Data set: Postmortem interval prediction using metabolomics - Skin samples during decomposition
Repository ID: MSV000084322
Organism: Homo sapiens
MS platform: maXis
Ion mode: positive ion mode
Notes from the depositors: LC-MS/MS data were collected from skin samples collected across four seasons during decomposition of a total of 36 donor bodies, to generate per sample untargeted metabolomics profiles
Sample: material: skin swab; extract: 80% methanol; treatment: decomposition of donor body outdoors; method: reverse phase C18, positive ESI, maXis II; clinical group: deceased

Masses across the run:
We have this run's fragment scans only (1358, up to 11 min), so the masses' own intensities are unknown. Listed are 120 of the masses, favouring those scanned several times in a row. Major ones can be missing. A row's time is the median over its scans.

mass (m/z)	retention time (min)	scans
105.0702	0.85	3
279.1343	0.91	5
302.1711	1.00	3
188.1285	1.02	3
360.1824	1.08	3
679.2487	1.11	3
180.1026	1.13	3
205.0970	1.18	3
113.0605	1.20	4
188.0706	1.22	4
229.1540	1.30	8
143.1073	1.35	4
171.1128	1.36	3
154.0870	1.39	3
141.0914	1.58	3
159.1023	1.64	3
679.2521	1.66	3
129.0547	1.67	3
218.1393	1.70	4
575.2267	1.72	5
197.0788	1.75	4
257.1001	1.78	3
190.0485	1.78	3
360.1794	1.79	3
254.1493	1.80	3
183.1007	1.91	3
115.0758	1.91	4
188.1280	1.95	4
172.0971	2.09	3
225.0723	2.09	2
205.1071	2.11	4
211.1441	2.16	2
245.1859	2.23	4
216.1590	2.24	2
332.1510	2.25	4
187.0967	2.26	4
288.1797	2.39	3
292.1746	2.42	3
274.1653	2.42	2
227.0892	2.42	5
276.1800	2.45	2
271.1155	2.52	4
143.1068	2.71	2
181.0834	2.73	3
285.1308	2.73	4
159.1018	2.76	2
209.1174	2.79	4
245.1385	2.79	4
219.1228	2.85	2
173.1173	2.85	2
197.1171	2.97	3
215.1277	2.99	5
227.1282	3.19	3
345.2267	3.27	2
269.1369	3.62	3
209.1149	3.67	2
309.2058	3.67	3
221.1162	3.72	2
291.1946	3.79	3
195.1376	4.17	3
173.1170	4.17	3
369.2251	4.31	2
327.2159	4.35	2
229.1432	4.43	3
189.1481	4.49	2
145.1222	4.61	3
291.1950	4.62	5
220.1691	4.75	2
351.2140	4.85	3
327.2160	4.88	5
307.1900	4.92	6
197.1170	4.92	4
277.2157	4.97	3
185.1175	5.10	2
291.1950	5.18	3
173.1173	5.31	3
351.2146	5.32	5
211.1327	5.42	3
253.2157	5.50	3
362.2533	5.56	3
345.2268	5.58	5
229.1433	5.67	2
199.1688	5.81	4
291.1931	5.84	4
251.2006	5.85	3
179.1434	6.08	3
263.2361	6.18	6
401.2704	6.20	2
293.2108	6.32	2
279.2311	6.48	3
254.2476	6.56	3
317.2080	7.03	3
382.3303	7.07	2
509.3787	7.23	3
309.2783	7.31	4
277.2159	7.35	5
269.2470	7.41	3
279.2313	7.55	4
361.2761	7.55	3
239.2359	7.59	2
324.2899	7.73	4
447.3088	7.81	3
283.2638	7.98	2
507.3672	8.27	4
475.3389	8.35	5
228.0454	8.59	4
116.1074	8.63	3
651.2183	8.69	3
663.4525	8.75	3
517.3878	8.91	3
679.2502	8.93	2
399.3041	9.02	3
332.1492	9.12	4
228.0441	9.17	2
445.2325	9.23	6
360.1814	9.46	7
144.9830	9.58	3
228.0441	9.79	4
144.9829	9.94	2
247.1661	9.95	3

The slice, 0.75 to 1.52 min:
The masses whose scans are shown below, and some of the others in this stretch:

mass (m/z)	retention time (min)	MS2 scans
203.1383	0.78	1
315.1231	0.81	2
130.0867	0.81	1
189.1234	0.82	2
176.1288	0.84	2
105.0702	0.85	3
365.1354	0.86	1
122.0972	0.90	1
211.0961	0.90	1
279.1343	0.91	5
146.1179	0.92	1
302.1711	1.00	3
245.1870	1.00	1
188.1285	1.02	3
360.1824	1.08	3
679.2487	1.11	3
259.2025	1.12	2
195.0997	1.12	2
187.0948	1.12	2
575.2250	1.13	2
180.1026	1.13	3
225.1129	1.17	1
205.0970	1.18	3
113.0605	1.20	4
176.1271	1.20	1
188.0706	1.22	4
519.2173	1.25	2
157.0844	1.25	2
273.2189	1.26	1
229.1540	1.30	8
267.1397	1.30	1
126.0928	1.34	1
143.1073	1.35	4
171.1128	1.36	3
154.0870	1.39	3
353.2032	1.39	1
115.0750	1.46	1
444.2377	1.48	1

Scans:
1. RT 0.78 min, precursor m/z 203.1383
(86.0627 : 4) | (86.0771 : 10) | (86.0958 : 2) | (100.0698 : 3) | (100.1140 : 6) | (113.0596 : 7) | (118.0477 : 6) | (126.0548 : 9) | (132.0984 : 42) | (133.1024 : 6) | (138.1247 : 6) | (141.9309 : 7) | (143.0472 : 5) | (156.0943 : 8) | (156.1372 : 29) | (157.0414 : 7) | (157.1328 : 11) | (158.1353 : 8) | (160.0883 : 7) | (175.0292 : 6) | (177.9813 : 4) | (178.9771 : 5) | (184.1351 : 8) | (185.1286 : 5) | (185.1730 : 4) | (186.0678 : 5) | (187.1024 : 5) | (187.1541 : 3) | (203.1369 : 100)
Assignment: Likely formula C9H18N2O3 ([M+H]+, ion C9H19N2O3+).

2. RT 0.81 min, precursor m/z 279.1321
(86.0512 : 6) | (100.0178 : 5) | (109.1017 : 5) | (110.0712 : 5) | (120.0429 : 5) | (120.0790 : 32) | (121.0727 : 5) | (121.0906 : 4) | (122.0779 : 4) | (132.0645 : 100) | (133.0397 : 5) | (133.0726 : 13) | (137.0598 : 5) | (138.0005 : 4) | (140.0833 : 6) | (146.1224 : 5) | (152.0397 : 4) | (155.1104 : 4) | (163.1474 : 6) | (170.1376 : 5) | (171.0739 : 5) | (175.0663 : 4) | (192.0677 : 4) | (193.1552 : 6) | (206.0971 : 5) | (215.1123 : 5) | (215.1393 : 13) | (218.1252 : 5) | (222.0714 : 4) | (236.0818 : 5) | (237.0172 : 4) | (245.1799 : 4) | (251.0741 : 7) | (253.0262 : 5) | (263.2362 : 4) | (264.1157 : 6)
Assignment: Likely formula C14H18N2O4 ([M+H]+, ion C14H19N2O4+). (p = 0.74).
Possible structures for C14H18N2O4 [M+H]+ (probability): NC(Cc1ccccc1)C(=O)N1CC(O)CC1C(=O)O: 0.38; not listed: 0.62
Peaks: 163.1474 C12H19+ (loss of C2N2O4); 137.0598 C8H9O2+ (loss of C6H10N2O2); 133.0397 C7H5N2O+ (loss of C7H14O3); 132.0645 C5H10NO3+ (loss of C9H9NO); 120.0429 C7H6NO+ (loss of C7H13NO3); 109.1017 C8H13+ (loss of C6H6N2O4)

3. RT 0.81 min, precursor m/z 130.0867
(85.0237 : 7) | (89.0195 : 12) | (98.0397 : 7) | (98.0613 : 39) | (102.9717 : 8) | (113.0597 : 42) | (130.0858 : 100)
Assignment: Ion formula probably C6H12NO2+. (p = 0.88).
Possible structures for C6H11NO2 [M+H]+ (probability): methyl 2-amino-1-methylcyclopropane-1-carboxylate, COC(=O)C1(C)CC1N: 0.08; methyl 3-amino-2-methylidenebutanoate, C=C(C(=O)OC)C(C)N: 0.05; methyl (1S)-2-amino-2-methylcyclopropane-1-carboxylate, COC(=O)C1CC1(C)N: 0.04; not listed: 0.83
Peaks: 130.0858 C6H12NO2+ (precursor); 113.0597 C6H9O2+ (loss of NH3); 98.0613 C5H8NO+ (loss of CH4O)

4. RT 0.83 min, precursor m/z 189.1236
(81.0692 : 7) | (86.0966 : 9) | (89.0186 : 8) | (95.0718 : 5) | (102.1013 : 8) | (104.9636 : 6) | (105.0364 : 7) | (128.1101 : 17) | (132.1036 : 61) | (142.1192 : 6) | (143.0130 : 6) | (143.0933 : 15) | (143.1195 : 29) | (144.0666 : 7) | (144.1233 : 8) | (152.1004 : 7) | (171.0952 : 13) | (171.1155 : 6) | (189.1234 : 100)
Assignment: Likely formula C8H16N2O3 ([M+H]+, ion C8H17N2O3+). (p = 0.91). Class: Carboxylic acids and derivatives.
Possible structures for C8H16N2O3 [M+H]+ (probability): Gly-Leu, CC(C)CC(NC(=O)CN)C(=O)O: 0.44; Gly-Ile, CCC(C)C(NC(=O)CN)C(=O)O: 0.12; H-Gly-NLE-OH, CCCCC(NC(=O)CN)C(=O)O: 0.06; not listed: 0.38
Peaks: 189.1234 C8H17N2O3+ (precursor); 144.0666 C6H10NO3+ (loss of C2H7N); 143.1195 C7H15N2O+ (loss of CH2O2); 132.1036 C6H14NO2+ (loss of C2H3NO); 86.0966 C5H12N+ (loss of C3H5NO3); 81.0692 C6H9+ (loss of C2H8N2O3)

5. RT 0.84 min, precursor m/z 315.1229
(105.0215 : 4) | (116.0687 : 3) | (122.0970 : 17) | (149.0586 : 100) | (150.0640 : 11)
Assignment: Likely Diethylene glycol dibenzoate, O=C(OCCOCCOC(=O)c1ccccc1)c1ccccc1 (C18H18O5, [M+H]+). This scan alone may not settle the call. (p = 0.87).
Possible structures for C18H18O5 [M+H]+ (probability): Diethylene glycol dibenzoate, O=C(OCCOCCOC(=O)c1ccccc1)c1ccccc1: 0.87; not listed: 0.13
Peaks: 149.0586 C9H9O2+ (piece *CCOC(=O)c1ccccc1)

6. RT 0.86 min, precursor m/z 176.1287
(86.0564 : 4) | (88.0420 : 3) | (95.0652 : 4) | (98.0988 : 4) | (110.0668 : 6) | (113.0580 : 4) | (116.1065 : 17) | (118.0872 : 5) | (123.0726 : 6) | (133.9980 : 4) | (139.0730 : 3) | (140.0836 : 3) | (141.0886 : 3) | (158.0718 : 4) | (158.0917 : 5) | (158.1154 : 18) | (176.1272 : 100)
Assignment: Ion formula probably C8H18NO3+.

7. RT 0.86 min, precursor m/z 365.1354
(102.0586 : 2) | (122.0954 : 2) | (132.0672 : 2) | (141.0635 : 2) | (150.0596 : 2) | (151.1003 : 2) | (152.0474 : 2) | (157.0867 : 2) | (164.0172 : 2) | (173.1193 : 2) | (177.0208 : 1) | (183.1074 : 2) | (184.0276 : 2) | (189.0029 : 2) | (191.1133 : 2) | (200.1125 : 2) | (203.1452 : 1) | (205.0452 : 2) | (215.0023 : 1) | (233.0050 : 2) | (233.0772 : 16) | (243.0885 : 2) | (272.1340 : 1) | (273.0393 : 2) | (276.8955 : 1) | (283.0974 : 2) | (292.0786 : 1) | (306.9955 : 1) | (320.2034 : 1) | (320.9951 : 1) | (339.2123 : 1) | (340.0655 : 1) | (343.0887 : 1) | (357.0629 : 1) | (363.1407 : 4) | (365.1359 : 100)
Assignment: Ion formula probably C20H22NaO5+. Another ion of the same compound would help confirm this.

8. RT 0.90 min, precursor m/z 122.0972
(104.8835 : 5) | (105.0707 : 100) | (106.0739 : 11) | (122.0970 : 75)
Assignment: The ion is C8H12N+. This scan alone may not settle the call. (p = 0.94).
Peaks: 122.0970 C8H12N+ (precursor); 105.0707 C8H9+ (loss of NH3)

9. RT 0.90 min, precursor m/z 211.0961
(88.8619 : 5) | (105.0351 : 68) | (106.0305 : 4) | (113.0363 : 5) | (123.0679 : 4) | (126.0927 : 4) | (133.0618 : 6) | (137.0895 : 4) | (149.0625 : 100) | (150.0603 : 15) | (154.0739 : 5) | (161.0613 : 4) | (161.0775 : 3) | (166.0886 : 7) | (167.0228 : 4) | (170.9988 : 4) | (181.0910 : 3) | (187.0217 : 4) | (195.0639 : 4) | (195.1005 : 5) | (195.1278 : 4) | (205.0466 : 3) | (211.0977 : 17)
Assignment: The ion is C11H15O4+. This scan alone may not settle the call. Some main peaks are unassigned, so the spectrum may be mixed.

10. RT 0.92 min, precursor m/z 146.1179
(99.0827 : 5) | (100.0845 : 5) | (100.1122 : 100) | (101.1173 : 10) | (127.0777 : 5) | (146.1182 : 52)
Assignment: The ion is C7H16NO2+. (p = 0.98). Class: Carboxylic acids and derivatives. This scan alone may not settle the call.
Peaks: 146.1182 C7H16NO2+ (precursor); 100.1122 C6H14N+ (loss of CH2O2)

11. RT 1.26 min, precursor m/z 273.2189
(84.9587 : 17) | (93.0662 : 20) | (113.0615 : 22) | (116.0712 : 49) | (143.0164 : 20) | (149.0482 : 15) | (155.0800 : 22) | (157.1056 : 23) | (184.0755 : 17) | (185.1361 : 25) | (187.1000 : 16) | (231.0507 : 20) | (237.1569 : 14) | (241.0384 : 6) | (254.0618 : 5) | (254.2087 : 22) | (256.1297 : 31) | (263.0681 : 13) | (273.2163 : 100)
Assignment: Fragments with one fitting formula: 116.0712 C5H10NO2+, 113.0615 C6H9O2+.

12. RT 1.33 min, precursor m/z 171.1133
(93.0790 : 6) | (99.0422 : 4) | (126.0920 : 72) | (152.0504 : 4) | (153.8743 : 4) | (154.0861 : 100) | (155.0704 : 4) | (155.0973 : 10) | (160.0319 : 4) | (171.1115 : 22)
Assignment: C8H14N2O2, seen as [M+H]+; assigned to Levetiracetam, CCC(C(N)=O)N1CCCC1=O. (p = 0.91). Class: Carboxylic acids and derivatives.
Possible structures for C8H14N2O2 [M+H]+ (probability): Levetiracetam, CCC(C(N)=O)N1CCCC1=O: 0.91; not listed: 0.09
Peaks: 171.1115 C8H15N2O2+ (precursor); 154.0861 C8H12NO2+ (loss of NH3); 126.0920 C7H12NO+ (loss of CH3NO)

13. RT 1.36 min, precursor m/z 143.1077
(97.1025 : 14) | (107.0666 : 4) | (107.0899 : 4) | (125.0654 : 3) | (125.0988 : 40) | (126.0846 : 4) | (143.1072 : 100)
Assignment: Ion formula probably C8H15O2+. This scan alone may not settle the call.

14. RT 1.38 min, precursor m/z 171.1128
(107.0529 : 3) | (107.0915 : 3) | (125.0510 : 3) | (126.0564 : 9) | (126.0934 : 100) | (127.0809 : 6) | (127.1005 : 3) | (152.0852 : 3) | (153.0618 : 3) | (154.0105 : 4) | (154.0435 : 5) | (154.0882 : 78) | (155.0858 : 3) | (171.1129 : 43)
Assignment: The ion is C8H15N2O2+. This scan alone may not settle the call.

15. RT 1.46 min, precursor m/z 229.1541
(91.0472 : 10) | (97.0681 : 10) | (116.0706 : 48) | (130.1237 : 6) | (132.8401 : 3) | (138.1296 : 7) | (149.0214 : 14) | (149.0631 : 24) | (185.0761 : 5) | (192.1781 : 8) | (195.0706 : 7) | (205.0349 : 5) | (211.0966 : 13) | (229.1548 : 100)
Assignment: Fragments with one fitting formula: 138.1296 C9H16N+, 116.0706 C5H10NO2+.

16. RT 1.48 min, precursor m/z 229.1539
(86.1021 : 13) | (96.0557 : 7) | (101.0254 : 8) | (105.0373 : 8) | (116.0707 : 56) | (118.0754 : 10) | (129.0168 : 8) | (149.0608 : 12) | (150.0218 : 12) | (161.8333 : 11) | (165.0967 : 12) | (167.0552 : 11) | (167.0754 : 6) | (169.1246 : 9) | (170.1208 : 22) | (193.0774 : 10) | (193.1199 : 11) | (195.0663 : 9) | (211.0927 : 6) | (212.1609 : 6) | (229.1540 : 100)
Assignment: Ion formula probably C11H21N2O3+. This spectrum alone may not be enough to confirm it.

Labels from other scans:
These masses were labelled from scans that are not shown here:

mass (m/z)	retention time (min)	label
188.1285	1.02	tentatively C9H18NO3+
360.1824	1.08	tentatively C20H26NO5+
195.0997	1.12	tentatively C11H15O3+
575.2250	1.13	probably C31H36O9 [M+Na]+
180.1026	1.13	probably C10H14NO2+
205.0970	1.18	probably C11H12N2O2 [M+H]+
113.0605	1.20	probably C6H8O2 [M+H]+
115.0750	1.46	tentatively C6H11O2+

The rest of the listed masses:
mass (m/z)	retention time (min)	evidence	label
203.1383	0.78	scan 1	probably C9H18N2O3 [M+H]+
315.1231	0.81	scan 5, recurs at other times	likely Diethylene glycol dibenzoate, C18H18O5 [M+H]+, usually a lab contaminant (perhaps background, or a peak's tail)
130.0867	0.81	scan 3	tentatively C6H12NO2+
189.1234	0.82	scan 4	probably C8H16N2O3 [M+H]+
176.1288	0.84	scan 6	tentatively C8H18NO3+
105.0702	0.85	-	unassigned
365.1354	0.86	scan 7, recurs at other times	tentatively C20H22NaO5+ (perhaps background, or a peak's tail)
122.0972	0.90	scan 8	probably C8H12N+
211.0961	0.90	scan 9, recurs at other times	probably C11H15O4+ (the spectrum may be mixed) (perhaps background, or a peak's tail)
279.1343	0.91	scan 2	probably C14H18N2O4 [M+H]+
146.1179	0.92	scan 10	probably C7H16NO2+
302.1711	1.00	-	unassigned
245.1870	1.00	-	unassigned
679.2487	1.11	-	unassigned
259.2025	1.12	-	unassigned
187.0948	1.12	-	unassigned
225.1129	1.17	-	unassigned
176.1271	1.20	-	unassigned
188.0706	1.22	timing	probably [M+H-NH3]+ of the molecule that gives 205.0970 (C11H12N2O2)
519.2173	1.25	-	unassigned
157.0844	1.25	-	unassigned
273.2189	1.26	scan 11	unassigned
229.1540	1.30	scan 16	tentatively C11H21N2O3+
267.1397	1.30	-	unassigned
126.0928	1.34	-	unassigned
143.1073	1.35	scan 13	tentatively C8H15O2+
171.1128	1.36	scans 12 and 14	Levetiracetam, C8H14N2O2 [M+H]+
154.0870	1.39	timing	probably [M+H-NH3]+ of the molecule that gives 171.1128 (Levetiracetam)
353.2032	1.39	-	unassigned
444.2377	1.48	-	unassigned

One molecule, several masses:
- At 1.18 min, 2 masses probably come from one molecule, C11H12N2O2: 205.0970 [M+H]+ and 188.0706 [M+H-NH3]+.
- At 1.36 min, 2 masses probably come from one molecule, Levetiracetam (C8H14N2O2): 171.1128 [M+H]+ and 154.0870 [M+H-NH3]+.